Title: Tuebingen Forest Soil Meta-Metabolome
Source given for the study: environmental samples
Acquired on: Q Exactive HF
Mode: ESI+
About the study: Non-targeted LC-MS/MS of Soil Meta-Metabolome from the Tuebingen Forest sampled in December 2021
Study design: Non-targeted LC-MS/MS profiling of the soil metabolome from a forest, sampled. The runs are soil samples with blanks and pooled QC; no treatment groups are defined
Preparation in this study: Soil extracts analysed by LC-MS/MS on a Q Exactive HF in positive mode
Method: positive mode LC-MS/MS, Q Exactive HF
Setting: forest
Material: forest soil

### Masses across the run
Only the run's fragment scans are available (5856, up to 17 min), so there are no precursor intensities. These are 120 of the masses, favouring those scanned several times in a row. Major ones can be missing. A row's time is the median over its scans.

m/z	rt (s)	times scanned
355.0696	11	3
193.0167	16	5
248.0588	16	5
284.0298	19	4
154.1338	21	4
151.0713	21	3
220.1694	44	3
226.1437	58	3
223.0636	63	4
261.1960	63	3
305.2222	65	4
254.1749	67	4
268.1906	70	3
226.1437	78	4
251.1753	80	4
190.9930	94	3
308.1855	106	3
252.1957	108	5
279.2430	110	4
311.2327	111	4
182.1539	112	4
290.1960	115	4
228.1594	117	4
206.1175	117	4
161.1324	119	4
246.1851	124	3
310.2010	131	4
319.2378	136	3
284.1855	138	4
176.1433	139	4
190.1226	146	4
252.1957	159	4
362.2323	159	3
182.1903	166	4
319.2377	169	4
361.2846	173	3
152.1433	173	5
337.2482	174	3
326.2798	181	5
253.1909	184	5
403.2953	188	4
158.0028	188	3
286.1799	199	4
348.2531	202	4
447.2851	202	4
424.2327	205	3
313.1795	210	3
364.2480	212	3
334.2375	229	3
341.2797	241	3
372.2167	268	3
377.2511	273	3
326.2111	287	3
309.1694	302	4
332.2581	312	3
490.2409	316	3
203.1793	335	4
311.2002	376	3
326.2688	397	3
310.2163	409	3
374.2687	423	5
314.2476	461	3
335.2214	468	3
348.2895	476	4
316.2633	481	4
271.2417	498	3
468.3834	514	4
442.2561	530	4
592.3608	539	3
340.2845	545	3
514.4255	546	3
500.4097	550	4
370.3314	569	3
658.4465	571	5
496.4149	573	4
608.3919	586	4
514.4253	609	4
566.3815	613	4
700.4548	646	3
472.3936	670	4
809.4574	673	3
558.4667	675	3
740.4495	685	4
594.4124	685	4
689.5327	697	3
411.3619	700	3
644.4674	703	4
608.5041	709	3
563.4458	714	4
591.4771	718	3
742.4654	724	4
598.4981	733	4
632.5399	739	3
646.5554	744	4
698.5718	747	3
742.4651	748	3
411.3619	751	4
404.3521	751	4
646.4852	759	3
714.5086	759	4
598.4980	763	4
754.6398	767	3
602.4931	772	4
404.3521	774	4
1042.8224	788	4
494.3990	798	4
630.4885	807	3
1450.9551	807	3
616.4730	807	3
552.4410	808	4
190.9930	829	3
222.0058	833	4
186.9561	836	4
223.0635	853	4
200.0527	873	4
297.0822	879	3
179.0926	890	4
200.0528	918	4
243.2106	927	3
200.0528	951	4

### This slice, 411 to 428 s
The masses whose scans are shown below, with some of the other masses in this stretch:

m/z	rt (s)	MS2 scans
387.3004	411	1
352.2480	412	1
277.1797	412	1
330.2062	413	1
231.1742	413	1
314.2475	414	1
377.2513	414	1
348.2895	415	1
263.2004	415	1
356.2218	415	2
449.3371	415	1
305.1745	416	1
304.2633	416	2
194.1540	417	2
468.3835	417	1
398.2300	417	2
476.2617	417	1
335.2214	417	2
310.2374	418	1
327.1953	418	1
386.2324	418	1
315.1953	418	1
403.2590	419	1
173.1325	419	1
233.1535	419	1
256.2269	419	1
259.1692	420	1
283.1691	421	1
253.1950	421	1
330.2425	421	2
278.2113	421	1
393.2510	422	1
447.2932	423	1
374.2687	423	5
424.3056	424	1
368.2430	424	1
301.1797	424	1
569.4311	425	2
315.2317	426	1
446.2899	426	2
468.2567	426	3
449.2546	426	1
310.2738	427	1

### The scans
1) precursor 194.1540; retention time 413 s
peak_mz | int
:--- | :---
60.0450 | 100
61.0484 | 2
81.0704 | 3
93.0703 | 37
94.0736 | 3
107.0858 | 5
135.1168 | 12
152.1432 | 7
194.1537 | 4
The ion is C12H20NO+. Confidence 0.99.
Fragment ions: 60.0450 C2H6NO+ | 93.0703 C7H9+ | 107.0858 C8H11+ | 152.1432 C10H18N+ | 194.1537 C12H20NO+ precursor

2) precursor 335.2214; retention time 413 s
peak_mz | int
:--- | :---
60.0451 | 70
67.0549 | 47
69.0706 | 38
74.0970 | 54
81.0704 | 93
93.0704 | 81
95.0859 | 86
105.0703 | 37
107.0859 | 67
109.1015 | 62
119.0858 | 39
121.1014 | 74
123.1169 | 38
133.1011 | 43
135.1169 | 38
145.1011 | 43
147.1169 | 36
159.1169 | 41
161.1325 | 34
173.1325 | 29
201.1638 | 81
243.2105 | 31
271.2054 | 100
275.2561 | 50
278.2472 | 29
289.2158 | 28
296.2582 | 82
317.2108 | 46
Likely formula C20H30O4 ([M+H]+, ion C20H31O4+). Confidence 0.80.
Fragment ions: 67.0549 C5H7+ | 69.0706 C5H9+ | 81.0704 C6H9+ | 93.0704 C7H9+ | 95.0859 C7H11+ | 105.0703 C8H9+ | 107.0859 C8H11+ | 109.1015 C8H13+ | 119.0858 C9H11+ | 201.1638 C15H21+ | 243.2105 C18H27+ | 271.2054 C19H27O+ | 289.2158 C19H29O2+ | 317.2108 C20H29O3+

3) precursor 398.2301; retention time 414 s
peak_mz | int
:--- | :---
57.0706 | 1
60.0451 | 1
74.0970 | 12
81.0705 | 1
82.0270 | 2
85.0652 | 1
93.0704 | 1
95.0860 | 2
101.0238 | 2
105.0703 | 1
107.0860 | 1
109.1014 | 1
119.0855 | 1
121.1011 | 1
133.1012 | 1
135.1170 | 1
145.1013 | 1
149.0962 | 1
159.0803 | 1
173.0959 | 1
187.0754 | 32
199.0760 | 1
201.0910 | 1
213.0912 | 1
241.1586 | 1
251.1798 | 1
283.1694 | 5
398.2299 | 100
Tentative composition C22H33NNaO4+. Another ion of the same compound would help confirm this. Confidence 0.75.
Fragment ions: 57.0706 C4H9+ | 60.0451 C2H6NO+ | 74.0970 C4H12N+ | 82.0270 C2H5NNaO+ | 95.0860 C7H11+ | 101.0238 C4H5O3+ | 187.0754 C12H11O2+ | 283.1694 C19H23O2+ | 398.2299 C22H33NNaO4+ precursor

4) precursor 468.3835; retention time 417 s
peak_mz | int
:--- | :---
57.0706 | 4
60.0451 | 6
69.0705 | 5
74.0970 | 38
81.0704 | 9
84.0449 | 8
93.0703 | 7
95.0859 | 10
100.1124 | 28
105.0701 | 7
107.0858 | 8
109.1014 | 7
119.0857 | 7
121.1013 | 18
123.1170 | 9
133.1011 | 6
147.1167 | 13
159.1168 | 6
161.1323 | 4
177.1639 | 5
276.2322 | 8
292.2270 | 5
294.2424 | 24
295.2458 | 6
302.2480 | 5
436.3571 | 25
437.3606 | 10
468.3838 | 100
Neutral losses: CH4O to 436.3571. By mass alone: 119.0857 C9H11+, 109.1014 C8H13+, 107.0858 C8H11+, 105.0701 C8H9+, 100.1124 C6H14N+, 95.0859 C7H11+, 93.0703 C7H9+, 84.0449 C4H6NO+. Often a marker: 84.0449 (glutamate or glutamine fragment); isomers are possible.

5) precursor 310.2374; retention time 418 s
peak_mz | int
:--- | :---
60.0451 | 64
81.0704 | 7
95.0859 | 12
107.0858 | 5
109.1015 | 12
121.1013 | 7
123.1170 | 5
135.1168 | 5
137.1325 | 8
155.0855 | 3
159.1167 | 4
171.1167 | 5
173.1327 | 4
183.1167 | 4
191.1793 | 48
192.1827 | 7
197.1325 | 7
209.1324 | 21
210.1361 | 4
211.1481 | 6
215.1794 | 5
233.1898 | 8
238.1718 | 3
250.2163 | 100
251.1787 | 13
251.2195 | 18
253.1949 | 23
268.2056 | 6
The ion is C18H32NO3+. Confidence 0.97.
Fragment ions: 60.0451 C2H6NO+ | 81.0704 C6H9+ | 95.0859 C7H11+ | 107.0858 C8H11+ | 109.1015 C8H13+ | 137.1325 C10H17+ | 191.1793 C14H23+ | 197.1325 C15H17+ | 211.1481 C16H19+ | 215.1794 C16H23+ | 233.1898 C16H25O+ | 250.2163 C16H28NO+

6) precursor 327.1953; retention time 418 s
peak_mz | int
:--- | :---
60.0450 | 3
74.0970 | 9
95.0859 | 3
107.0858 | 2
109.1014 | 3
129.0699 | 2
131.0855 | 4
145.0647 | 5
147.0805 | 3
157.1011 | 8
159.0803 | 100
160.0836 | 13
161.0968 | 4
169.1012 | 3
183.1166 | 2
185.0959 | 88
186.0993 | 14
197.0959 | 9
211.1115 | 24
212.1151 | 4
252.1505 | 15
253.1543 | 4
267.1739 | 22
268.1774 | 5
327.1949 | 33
The ion is C21H27O3+. Confidence 1.00.
Fragment ions: 145.0647 C10H9O+ | 159.0803 C11H11O+ | 185.0959 C13H13O+ | 197.0959 C14H13O+ | 211.1115 C15H15O+ | 252.1505 C18H20O+• | 267.1739 C19H23O+ | 327.1949 C21H27O3+ precursor

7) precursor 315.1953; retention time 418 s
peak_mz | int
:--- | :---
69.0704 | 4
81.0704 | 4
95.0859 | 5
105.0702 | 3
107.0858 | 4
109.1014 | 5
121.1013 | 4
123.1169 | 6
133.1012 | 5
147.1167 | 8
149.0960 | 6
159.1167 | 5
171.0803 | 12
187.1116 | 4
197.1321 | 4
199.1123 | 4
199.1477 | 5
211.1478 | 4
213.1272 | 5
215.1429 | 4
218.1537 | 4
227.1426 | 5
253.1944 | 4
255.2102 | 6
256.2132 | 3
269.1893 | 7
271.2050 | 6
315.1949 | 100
The ion is C20H27O3+. Confidence 1.00.
Fragment ions: 69.0704 C5H9+ | 81.0704 C6H9+ | 95.0859 C7H11+ | 105.0702 C8H9+ | 107.0858 C8H11+ | 109.1014 C8H13+ | 149.0960 C10H13O+ | 171.0803 C12H11O+ | 187.1116 C13H15O+ | 197.1321 C15H17+ | 199.1123 C14H15O+ | 199.1477 C15H19+ | 211.1478 C16H19+ | 213.1272 C15H17O+ | 215.1429 C15H19O+ | 227.1426 C16H19O+ | 253.1944 C19H25+ | 269.1893 C19H25O+ | 271.2050 C19H27O+ | 315.1949 C20H27O3+ precursor

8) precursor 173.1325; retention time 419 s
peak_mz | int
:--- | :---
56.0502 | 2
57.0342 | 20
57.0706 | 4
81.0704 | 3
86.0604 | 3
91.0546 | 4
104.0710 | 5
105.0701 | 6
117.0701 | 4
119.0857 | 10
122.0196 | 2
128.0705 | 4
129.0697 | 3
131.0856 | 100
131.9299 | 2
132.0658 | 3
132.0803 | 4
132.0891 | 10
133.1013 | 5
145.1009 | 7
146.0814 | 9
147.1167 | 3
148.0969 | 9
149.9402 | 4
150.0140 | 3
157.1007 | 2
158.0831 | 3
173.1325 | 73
The ion is C13H17+. Confidence 0.97.
Fragment ions: 57.0706 C4H9+ | 91.0546 C7H7+ | 105.0701 C8H9+ | 119.0857 C9H11+

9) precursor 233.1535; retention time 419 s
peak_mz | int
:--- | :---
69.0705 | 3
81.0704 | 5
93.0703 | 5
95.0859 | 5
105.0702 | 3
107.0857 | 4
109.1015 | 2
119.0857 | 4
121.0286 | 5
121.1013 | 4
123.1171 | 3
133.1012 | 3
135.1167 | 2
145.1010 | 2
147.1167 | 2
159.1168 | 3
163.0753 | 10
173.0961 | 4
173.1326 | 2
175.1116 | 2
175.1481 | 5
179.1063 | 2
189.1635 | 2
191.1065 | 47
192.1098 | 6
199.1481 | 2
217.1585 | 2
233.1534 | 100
The ion is C15H21O2+. Confidence 1.00.
Fragment ions: 69.0705 C5H9+ | 81.0704 C6H9+ | 93.0703 C7H9+ | 95.0859 C7H11+ | 105.0702 C8H9+ | 107.0857 C8H11+ | 109.1015 C8H13+ | 119.0857 C9H11+ | 121.0286 C7H5O2+ | 163.0753 C10H11O2+ | 173.0961 C12H13O+ | 175.1481 C13H19+ | 179.1063 C11H15O2+ | 191.1065 C12H15O2+ | 233.1534 C15H21O2+ precursor

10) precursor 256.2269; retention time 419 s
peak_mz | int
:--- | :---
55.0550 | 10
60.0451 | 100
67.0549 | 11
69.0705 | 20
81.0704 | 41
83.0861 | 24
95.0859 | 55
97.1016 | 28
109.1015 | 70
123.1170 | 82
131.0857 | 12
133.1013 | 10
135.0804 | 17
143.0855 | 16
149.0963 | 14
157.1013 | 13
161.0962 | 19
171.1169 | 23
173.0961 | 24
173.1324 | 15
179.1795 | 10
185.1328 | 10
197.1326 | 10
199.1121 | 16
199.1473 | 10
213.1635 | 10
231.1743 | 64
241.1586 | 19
The ion is C15H30NO2+. Confidence 0.91.
Fragment ions: 55.0550 C4H7+ | 67.0549 C5H7+ | 69.0705 C5H9+ | 81.0704 C6H9+ | 83.0861 C6H11+ | 95.0859 C7H11+ | 97.1016 C7H13+ | 109.1015 C8H13+ | 135.0804 C9H11O+ | 179.1795 C13H23+

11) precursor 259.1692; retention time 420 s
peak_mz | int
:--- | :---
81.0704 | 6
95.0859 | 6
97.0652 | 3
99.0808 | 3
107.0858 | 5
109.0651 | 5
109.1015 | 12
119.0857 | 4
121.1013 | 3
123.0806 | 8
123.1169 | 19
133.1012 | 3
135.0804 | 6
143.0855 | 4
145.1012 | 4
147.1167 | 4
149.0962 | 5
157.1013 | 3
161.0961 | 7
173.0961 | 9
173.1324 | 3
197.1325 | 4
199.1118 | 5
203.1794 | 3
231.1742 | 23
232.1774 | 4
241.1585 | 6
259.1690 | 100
The ion is C17H23O2+. Confidence 0.99.
Fragment ions: 81.0704 C6H9+ | 95.0859 C7H11+ | 97.0652 C6H9O+ | 99.0808 C6H11O+ | 107.0858 C8H11+ | 109.0651 C7H9O+ | 109.1015 C8H13+ | 119.0857 C9H11+ | 123.0806 C8H11O+ | 135.0804 C9H11O+ | 143.0855 C11H11+ | 149.0962 C10H13O+ | 161.0961 C11H13O+ | 173.0961 C12H13O+ | 197.1325 C15H17+ | 199.1118 C14H15O+ | 203.1794 C15H23+ | 231.1742 C16H23O+ | 241.1585 C17H21O+ | 259.1690 C17H23O2+ precursor

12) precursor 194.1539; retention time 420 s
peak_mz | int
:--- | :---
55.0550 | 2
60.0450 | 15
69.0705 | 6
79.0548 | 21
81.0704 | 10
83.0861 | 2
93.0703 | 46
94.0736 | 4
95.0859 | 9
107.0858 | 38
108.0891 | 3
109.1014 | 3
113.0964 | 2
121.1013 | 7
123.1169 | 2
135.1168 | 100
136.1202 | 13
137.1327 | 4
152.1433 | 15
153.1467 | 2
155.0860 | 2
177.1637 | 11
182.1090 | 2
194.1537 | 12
The ion is C12H20NO+. Confidence 0.99.
Fragment ions: 60.0450 C2H6NO+ | 69.0705 C5H9+ | 79.0548 C6H7+ | 81.0704 C6H9+ | 93.0703 C7H9+ | 95.0859 C7H11+ | 107.0858 C8H11+ | 137.1327 C10H17+ | 152.1433 C10H18N+ | 194.1537 C12H20NO+ precursor

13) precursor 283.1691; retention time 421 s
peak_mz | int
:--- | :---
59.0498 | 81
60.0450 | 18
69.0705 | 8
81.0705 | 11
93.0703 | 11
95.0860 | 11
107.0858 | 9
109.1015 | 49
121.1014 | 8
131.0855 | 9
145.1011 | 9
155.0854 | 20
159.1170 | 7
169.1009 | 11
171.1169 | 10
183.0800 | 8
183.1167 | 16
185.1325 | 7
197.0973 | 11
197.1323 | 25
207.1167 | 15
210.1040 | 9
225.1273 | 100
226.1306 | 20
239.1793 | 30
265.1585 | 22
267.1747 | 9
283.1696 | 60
The ion is C19H23O2+. Confidence 1.00.
Fragment ions: 59.0498 C3H7O+ | 69.0705 C5H9+ | 81.0705 C6H9+ | 93.0703 C7H9+ | 95.0860 C7H11+ | 107.0858 C8H11+ | 109.1015 C8H13+ | 155.0854 C12H11+ | 169.1009 C13H13+ | 183.0800 C13H11O+ | 183.1167 C14H15+ | 197.0973 C14H13O+ | 197.1323 C15H17+ | 207.1167 C16H15+ | 225.1273 C16H17O+ | 239.1793 C18H23+ | 265.1585 C19H21O+ | 283.1696 C19H23O2+ precursor

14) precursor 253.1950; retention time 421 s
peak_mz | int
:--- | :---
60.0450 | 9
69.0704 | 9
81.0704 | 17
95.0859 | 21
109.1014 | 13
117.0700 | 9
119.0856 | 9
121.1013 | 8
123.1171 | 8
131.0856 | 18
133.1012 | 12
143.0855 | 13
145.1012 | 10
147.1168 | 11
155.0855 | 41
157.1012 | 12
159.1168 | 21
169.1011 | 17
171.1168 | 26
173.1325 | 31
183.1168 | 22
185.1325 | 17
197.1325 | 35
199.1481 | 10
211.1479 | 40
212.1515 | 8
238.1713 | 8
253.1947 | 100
The ion is C19H25+. Confidence 1.00.
Fragment ions: 69.0704 C5H9+ | 81.0704 C6H9+ | 95.0859 C7H11+ | 109.1014 C8H13+ | 117.0700 C9H9+ | 119.0856 C9H11+ | 143.0855 C11H11+ | 155.0855 C12H11+ | 169.1011 C13H13+ | 183.1168 C14H15+ | 197.1325 C15H17+ | 199.1481 C15H19+ | 211.1479 C16H19+ | 238.1713 C18H22+• | 253.1947 C19H25+ precursor

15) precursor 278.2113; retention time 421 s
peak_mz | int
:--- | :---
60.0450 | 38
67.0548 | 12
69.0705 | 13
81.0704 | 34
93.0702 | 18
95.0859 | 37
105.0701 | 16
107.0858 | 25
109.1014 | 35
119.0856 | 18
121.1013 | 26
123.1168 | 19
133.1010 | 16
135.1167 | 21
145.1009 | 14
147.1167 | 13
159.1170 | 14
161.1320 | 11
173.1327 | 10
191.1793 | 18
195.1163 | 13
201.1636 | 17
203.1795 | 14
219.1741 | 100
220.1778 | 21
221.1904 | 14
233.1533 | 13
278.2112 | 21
The ion is C17H28NO2+. Confidence 0.99.
Fragment ions: 60.0450 C2H6NO+ | 67.0548 C5H7+ | 69.0705 C5H9+ | 81.0704 C6H9+ | 93.0702 C7H9+ | 95.0859 C7H11+ | 105.0701 C8H9+ | 107.0858 C8H11+ | 109.1014 C8H13+ | 119.0856 C9H11+ | 191.1793 C14H23+ | 201.1636 C15H21+ | 203.1795 C15H23+ | 219.1741 C15H23O+ | 221.1904 C15H25O+ | 233.1533 C15H21O2+ | 278.2112 C17H28NO2+ precursor

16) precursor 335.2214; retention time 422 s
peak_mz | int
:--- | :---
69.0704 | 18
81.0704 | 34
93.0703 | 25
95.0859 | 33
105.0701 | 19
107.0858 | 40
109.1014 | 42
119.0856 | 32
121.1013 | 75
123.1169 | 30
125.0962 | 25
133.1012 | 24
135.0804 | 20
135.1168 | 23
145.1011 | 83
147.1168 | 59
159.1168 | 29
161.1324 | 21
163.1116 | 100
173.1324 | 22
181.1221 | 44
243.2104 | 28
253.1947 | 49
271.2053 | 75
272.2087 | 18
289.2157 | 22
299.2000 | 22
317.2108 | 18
Likely formula C20H30O4 ([M+H]+, ion C20H31O4+). Confidence 0.95.
Possible structures for C20H30O4 [M+H]+ (probability): C=CC1(C)CC(O)C2(CCC3C(C)(C(=O)O)CCCC3(C)C2=O)C1: 0.13 | CC1(C(=O)O)CCCC2(C)C3CCC4CC3(CCC12)CC4C(=O)O: 0.06 | CC(C)C1=CC23CCC4C(C)(C(=O)O)CCCC4(C)C2CC1OO3: 0.05 | CC1C(=O)C23CCC4C(C)(C(=O)O)CCCC4(C)C2(O)CCC1C3: 0.04 | Agathic acid, C=C1CCC2C(C)(C(=O)O)CCCC2(C)C1CCC(C)=CC(=O)O: 0.03 | not listed: 0.69
Fragment ions: 69.0704 C5H9+ | 81.0704 C6H9+ | 93.0703 C7H9+ | 95.0859 C7H11+ | 105.0701 C8H9+ | 107.0858 C8H11+ | 109.1014 C8H13+ | 119.0856 C9H11+ | 125.0962 C8H13O+ | 135.0804 C9H11O+ | 163.1116 C11H15O+ | 181.1221 C11H17O2+ | 243.2104 C18H27+ | 253.1947 C19H25+ | 271.2053 C19H27O+ | 289.2157 C19H29O2+ | 299.2000 C20H27O2+ | 317.2108 C20H29O3+

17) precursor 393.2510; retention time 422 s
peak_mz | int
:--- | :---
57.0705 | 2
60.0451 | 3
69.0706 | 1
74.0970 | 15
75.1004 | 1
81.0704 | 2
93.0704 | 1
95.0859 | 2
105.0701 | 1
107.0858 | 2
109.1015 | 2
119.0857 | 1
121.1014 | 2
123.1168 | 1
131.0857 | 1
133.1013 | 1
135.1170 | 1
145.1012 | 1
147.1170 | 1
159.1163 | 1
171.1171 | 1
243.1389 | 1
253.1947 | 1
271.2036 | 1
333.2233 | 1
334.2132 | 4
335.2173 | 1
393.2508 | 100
By mass alone: 119.0857 C9H11+, 109.1015 C8H13+, 107.0858 C8H11+, 105.0701 C8H9+, 95.0859 C7H11+, 93.0704 C7H9+, 81.0704 C6H9+.

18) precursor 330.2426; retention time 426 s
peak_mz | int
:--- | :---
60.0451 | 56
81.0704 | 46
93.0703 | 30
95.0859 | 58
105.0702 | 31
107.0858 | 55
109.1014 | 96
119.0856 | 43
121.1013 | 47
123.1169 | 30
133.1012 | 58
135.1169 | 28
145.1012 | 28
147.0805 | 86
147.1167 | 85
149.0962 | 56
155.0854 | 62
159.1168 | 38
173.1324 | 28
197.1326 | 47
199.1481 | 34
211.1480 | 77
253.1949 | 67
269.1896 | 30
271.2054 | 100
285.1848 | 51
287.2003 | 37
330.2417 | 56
Tentative composition C21H32NO2+. Confidence 0.65.
Fragment ions: 60.0451 C2H6NO+ | 81.0704 C6H9+ | 93.0703 C7H9+ | 95.0859 C7H11+ | 105.0702 C8H9+ | 107.0858 C8H11+ | 109.1014 C8H13+ | 119.0856 C9H11+ | 147.0805 C10H11O+ | 149.0962 C10H13O+ | 155.0854 C12H11+ | 197.1326 C15H17+ | 199.1481 C15H19+ | 211.1480 C16H19+ | 253.1949 C19H25+ | 269.1896 C19H25O+ | 271.2054 C19H27O+ | 285.1848 C19H25O2+ | 287.2003 C19H27O2+ | 330.2417 C21H32NO2+ precursor

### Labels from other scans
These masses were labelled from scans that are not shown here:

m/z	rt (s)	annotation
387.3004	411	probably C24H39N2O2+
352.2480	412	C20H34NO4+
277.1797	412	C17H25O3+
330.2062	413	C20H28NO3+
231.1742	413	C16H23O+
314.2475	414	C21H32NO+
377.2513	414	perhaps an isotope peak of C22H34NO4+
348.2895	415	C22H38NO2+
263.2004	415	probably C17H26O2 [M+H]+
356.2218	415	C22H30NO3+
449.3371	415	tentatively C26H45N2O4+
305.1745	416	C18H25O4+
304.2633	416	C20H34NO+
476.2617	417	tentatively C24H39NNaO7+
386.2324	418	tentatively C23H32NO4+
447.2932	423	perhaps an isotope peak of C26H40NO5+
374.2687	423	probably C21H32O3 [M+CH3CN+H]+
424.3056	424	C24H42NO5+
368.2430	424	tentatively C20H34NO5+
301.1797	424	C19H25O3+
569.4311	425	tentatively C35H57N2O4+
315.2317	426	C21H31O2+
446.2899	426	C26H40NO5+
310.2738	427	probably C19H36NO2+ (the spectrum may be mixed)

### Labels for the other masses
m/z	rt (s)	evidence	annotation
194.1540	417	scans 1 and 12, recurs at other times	C12H20NO+ (perhaps background, or a peak's tail)
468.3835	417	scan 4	no label
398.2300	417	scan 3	tentatively C22H33NNaO4+
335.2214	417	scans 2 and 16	probably C20H30O4 [M+H]+
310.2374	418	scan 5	C18H32NO3+
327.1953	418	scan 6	C21H27O3+
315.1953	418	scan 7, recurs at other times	C20H27O3+ (perhaps background, or a peak's tail)
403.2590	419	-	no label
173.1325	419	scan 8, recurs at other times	C13H17+ (perhaps background, or a peak's tail)
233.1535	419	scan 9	C15H21O2+
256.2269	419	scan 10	C15H30NO2+
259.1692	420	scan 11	C17H23O2+
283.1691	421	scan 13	C19H23O2+
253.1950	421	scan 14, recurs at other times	C19H25+ (perhaps background, or a peak's tail)
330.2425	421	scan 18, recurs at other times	tentatively C21H32NO2+ (perhaps background, or a peak's tail)
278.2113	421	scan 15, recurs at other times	C17H28NO2+ (perhaps background, or a peak's tail)
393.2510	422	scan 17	no label
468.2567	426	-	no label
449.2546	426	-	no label